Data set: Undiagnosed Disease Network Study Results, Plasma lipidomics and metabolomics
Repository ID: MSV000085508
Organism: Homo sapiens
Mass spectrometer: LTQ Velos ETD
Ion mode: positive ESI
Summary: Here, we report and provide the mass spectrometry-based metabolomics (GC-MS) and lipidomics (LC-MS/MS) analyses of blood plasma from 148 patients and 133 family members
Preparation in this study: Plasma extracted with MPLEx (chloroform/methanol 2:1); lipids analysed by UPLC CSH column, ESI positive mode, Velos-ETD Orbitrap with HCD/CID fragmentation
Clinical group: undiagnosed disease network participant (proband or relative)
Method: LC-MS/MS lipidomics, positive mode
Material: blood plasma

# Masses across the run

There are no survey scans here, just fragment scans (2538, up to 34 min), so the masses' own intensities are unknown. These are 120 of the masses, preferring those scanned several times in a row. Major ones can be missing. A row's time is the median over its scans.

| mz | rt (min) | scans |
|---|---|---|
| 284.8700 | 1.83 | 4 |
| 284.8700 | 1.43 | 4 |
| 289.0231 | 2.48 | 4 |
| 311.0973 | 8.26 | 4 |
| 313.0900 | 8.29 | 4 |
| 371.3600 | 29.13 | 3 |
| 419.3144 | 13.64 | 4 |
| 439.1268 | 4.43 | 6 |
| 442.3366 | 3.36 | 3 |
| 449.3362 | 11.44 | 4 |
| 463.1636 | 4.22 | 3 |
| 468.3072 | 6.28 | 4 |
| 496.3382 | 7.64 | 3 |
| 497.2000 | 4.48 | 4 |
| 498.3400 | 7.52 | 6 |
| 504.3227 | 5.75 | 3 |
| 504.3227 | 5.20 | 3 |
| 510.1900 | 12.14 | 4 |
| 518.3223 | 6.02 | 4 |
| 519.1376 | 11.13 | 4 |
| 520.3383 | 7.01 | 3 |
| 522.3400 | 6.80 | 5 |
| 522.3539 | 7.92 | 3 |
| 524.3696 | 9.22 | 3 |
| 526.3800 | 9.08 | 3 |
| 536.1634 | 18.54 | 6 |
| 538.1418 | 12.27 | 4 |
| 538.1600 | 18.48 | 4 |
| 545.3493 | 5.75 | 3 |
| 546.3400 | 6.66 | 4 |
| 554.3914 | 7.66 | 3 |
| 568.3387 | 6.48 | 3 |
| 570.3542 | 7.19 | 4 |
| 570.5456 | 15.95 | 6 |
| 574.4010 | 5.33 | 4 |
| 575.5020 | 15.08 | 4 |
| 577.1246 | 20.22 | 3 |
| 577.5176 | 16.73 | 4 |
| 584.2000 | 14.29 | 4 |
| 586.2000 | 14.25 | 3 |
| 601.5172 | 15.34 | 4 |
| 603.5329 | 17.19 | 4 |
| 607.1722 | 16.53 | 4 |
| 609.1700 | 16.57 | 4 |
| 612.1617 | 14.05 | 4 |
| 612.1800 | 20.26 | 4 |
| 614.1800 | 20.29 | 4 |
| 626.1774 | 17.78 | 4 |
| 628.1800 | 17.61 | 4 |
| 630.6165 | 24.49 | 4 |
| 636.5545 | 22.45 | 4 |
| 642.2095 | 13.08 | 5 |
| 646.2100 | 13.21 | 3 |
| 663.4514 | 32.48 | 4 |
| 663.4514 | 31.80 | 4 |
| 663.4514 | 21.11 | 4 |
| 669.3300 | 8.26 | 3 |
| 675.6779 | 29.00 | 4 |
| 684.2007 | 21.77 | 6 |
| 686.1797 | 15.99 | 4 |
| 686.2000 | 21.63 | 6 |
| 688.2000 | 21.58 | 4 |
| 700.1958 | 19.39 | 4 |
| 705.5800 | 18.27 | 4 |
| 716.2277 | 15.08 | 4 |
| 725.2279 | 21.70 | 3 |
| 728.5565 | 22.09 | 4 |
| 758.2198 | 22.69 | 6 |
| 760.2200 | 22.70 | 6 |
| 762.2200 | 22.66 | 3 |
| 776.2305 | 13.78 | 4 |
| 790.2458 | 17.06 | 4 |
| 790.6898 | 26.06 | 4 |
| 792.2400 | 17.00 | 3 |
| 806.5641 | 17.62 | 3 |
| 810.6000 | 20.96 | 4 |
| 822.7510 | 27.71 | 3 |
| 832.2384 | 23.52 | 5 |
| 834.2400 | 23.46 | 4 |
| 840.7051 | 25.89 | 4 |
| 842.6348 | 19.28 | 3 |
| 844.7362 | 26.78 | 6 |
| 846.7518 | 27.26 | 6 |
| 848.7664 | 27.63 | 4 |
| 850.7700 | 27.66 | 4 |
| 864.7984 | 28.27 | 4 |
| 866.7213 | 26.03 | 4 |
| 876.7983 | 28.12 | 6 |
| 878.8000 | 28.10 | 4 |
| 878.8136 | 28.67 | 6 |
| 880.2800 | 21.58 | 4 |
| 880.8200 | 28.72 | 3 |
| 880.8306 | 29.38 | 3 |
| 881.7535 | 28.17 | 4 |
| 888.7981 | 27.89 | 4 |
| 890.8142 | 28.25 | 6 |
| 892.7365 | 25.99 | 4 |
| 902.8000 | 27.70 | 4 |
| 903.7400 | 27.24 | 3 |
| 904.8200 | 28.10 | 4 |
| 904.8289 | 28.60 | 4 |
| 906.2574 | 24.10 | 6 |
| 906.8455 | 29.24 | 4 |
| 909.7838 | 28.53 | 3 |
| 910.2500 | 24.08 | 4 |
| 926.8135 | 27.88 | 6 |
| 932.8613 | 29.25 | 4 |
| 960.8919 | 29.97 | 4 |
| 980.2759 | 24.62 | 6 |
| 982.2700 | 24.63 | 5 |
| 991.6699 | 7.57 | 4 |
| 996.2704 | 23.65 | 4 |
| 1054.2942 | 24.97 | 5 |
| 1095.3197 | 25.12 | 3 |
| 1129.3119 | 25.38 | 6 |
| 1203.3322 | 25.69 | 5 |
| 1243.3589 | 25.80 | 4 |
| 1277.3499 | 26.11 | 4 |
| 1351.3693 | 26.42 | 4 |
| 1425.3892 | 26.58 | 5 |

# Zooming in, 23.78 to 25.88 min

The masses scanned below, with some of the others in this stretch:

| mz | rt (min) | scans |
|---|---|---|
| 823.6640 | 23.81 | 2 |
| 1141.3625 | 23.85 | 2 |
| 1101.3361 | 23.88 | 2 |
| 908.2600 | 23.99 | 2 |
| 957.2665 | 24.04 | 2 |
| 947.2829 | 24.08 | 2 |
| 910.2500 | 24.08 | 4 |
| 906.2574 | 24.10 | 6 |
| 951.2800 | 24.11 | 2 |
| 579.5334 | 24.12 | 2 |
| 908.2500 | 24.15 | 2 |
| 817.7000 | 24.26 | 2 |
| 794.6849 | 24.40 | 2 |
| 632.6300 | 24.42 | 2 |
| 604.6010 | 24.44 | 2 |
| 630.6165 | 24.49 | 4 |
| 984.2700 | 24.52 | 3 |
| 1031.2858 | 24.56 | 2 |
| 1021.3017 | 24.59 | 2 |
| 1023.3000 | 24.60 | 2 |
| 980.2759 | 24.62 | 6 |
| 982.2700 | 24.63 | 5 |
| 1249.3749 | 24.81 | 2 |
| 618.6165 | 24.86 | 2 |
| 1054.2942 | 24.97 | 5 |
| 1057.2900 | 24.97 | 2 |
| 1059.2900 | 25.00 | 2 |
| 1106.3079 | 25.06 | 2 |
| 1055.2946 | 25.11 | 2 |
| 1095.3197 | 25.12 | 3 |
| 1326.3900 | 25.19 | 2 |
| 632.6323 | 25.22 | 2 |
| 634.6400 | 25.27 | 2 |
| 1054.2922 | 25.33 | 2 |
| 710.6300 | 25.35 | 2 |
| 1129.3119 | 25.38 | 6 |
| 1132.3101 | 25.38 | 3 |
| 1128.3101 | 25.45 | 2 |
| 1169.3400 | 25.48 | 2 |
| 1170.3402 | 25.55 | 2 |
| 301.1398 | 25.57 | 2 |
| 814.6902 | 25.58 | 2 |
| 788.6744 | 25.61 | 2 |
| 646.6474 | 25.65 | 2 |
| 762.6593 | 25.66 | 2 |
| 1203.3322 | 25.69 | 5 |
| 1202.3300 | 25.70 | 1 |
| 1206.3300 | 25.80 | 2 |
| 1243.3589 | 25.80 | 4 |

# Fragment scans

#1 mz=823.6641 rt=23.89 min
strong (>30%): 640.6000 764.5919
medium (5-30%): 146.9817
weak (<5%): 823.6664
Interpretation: C46H93N2NaO6P+; most likely C46H93N2O6P as [M+Na]+. No structure assigned. Confidence 0.92. Class: Sphingolipids.
Assigned peaks:
m/z 823.6664 precursor
m/z 764.5919 C43H84NNaO6P+ (C3H9N lost)
m/z 146.9817 C2H5NaO4P+

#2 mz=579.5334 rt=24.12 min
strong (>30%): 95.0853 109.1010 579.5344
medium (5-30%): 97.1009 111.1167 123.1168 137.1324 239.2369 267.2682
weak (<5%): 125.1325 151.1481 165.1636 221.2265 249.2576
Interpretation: Composition C37H71O4+; not identified further. Confidence 1.00. Class: Glycerolipids.
Assigned peaks:
m/z 579.5344 precursor
m/z 267.2682 C18H35O+
m/z 249.2576 C18H33+
m/z 239.2369 C16H31O+
m/z 221.2265 C16H29+
m/z 165.1636 C12H21+
m/z 151.1481 C11H19+
m/z 137.1324 C10H17+
m/z 125.1325 C9H17+
m/z 123.1168 C9H15+
m/z 111.1167 C8H15+
m/z 109.1010 C8H13+
m/z 97.1009 C7H13+
m/z 95.0853 C7H11+

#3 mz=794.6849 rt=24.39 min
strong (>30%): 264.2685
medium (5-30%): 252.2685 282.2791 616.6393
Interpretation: C48H92NO7+; most likely C48H93NO8 as [M+H-H2O]+. No structure assigned. Confidence 0.99. Class: Sphingolipids.
Assigned peaks:
m/z 616.6393 C42H82NO+
m/z 282.2791 C18H36NO+
m/z 264.2685 C18H34N+
m/z 252.2685 C17H34N+

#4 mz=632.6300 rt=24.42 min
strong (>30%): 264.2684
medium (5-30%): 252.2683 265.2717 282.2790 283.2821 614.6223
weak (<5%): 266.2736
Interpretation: [M+H-H2O]+ of Cer 18:1;O2/24:0, C42H83NO3 (rule-based lipid annotation). Double-bond positions are not determined.
Assigned peaks:
m/z 614.6223 C42H80NO+ (H2O lost)
m/z 282.2790 C18H36NO+
m/z 264.2684 C18H34N+
m/z 252.2683 C17H34N+

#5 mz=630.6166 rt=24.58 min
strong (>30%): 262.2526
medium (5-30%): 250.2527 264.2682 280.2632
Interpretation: Composition C42H80NO2+; not identified further. Confidence 1.00. Class: Fatty Acyls.
Assigned peaks:
m/z 280.2632 C18H34NO+
m/z 264.2682 C18H34N+
m/z 262.2526 C18H32N+
m/z 250.2527 C17H32N+

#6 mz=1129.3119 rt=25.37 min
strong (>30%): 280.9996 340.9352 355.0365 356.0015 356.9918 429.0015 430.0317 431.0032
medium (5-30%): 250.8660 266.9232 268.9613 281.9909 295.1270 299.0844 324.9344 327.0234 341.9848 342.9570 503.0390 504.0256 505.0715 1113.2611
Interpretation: Likely siloxane background ion. This scan alone may not settle the call. Confidence 0.93.

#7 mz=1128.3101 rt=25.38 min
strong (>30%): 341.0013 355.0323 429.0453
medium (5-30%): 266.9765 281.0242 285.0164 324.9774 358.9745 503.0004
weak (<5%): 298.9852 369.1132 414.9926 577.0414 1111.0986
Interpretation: Likely siloxane background ion. This scan alone may not settle the call. Confidence 0.93.

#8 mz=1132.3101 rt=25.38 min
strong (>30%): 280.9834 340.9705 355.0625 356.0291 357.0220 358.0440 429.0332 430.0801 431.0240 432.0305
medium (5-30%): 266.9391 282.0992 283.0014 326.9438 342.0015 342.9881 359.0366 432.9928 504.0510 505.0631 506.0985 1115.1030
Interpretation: Likely siloxane background ion. This scan alone may not settle the call. Confidence 0.93.

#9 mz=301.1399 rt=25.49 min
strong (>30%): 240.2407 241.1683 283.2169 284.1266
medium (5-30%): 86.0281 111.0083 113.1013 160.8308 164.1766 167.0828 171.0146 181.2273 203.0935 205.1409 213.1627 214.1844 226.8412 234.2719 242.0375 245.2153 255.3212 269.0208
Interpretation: Tentative composition C16H22NaO4+. This scan alone may not settle the call.

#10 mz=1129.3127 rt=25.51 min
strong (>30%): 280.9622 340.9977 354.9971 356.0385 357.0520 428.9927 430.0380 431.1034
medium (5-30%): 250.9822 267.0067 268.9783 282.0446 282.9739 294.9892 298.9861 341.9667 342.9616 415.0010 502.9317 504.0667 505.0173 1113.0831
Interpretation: Likely siloxane background ion. This scan alone may not settle the call. Confidence 0.93.

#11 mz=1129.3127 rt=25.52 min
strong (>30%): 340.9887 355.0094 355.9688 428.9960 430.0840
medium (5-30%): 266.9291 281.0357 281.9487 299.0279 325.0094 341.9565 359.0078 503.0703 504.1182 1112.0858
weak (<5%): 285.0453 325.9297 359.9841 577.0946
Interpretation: Likely siloxane background ion. This scan alone may not settle the call. Confidence 0.93.

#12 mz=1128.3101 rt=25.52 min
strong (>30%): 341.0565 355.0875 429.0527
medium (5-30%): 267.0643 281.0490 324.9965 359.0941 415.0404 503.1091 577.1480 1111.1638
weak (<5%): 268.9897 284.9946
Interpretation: Likely siloxane background ion. This scan alone may not settle the call. Confidence 0.93.

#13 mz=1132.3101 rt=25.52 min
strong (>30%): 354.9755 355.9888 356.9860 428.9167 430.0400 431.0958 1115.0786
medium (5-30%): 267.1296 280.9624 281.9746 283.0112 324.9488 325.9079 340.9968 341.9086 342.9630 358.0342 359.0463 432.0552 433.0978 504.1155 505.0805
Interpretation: Likely siloxane background ion. This scan alone may not settle the call. Confidence 0.93.

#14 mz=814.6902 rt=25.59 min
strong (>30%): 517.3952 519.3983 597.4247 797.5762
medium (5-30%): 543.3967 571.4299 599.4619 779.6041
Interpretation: Tentative composition C51H92NO6+. This scan alone may not settle the call. Some main peaks are unassigned, so the spectrum may be mixed.

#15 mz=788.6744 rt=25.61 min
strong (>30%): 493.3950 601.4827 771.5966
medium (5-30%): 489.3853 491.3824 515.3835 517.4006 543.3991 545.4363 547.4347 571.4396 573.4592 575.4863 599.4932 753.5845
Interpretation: Tentative composition C49H90NO6+. Some main peaks are unassigned, so the spectrum may be mixed.

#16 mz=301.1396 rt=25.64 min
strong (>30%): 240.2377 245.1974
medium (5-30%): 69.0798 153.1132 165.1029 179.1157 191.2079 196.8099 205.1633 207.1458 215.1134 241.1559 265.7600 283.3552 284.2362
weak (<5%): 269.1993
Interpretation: Tentative composition C16H22NaO4+. This scan alone may not settle the call.

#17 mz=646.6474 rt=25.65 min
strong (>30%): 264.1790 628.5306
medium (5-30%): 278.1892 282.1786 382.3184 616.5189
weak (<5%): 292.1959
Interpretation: Composition C43H84NO2+; not identified further. This scan alone may not settle the call. Some main peaks are unassigned, so the spectrum may be mixed.

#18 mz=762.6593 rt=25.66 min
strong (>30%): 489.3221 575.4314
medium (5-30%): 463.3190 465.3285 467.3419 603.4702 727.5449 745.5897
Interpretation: Composition C47H88NO6+; not identified further. This scan alone may not settle the call. Some main peaks are unassigned, so the spectrum may be mixed.

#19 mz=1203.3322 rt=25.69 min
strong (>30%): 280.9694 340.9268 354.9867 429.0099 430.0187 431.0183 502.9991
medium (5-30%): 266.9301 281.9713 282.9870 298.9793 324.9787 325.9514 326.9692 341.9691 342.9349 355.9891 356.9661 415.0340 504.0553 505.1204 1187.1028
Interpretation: Likely siloxane background ion. This scan alone may not settle the call. Confidence 0.93.

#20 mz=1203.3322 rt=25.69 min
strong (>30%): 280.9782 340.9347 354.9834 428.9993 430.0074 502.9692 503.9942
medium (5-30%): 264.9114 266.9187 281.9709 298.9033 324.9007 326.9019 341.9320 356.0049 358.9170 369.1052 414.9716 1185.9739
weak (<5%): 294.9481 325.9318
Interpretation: Likely siloxane background ion. This scan alone may not settle the call. Confidence 0.93.

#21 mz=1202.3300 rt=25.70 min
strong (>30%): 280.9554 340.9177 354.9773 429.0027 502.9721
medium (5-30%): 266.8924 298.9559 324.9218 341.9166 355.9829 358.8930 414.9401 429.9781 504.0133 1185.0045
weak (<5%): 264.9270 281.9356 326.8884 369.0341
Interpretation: Likely siloxane background ion. This scan alone may not settle the call. Confidence 0.93.

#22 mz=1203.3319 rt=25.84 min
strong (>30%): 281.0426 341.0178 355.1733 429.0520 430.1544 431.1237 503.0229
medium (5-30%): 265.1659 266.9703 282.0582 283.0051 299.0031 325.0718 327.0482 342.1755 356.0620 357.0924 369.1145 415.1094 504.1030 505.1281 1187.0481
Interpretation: Likely siloxane background ion. This scan alone may not settle the call. Confidence 0.93.

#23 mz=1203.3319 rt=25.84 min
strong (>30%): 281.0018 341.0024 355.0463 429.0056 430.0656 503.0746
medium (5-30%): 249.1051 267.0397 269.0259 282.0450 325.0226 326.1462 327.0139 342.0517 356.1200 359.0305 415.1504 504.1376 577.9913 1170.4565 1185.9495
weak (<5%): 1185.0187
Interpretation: Likely siloxane background ion. This scan alone may not settle the call. Confidence 0.93.

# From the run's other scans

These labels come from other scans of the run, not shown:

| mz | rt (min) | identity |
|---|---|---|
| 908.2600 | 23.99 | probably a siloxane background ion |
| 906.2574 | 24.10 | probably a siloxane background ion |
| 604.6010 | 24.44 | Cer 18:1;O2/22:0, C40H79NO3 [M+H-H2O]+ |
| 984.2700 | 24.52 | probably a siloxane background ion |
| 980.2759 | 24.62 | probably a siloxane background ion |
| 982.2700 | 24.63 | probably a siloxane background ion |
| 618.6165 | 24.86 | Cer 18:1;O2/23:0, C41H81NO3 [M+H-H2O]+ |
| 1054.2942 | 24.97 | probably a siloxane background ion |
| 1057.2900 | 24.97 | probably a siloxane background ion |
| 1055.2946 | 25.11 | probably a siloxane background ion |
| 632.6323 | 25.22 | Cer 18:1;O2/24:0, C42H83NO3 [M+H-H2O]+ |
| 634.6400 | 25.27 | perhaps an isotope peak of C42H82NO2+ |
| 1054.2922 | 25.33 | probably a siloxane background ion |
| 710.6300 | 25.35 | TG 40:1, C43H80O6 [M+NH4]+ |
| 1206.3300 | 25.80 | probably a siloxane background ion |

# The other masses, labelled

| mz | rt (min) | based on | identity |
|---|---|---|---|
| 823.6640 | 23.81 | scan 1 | probably C46H93N2O6P [M+Na]+ |
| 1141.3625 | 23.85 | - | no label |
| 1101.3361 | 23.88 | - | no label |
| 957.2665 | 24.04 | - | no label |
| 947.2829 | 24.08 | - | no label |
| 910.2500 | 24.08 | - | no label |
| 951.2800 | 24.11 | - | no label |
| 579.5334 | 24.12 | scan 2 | C37H71O4+ |
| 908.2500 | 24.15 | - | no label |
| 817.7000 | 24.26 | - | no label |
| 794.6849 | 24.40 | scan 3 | probably C48H93NO8 [M+H-H2O]+ |
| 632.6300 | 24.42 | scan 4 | Cer 18:1;O2/24:0, C42H83NO3 [M+H-H2O]+ |
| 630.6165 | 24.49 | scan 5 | C42H80NO2+ |
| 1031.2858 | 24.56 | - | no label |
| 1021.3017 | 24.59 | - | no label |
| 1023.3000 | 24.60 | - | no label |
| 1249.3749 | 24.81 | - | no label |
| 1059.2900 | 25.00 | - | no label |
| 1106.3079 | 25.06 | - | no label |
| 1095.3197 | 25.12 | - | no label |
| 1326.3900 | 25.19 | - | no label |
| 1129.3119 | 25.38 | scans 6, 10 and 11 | probably a siloxane background ion |
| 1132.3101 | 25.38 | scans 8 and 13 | probably a siloxane background ion |
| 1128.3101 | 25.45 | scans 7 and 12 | probably a siloxane background ion |
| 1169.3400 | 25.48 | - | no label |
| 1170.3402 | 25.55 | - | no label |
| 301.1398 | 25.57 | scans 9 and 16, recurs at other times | tentatively C16H22NaO4+ (perhaps background, or a peak's tail) |
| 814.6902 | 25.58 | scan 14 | tentatively C51H92NO6+ (the spectrum may be mixed) |
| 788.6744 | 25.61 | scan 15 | tentatively C49H90NO6+ (the spectrum may be mixed) |
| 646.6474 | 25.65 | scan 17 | probably C43H84NO2+ (the spectrum may be mixed) |
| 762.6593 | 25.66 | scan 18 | probably C47H88NO6+ (the spectrum may be mixed) |
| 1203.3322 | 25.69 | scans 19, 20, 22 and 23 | probably a siloxane background ion |
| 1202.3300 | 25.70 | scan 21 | probably a siloxane background ion |
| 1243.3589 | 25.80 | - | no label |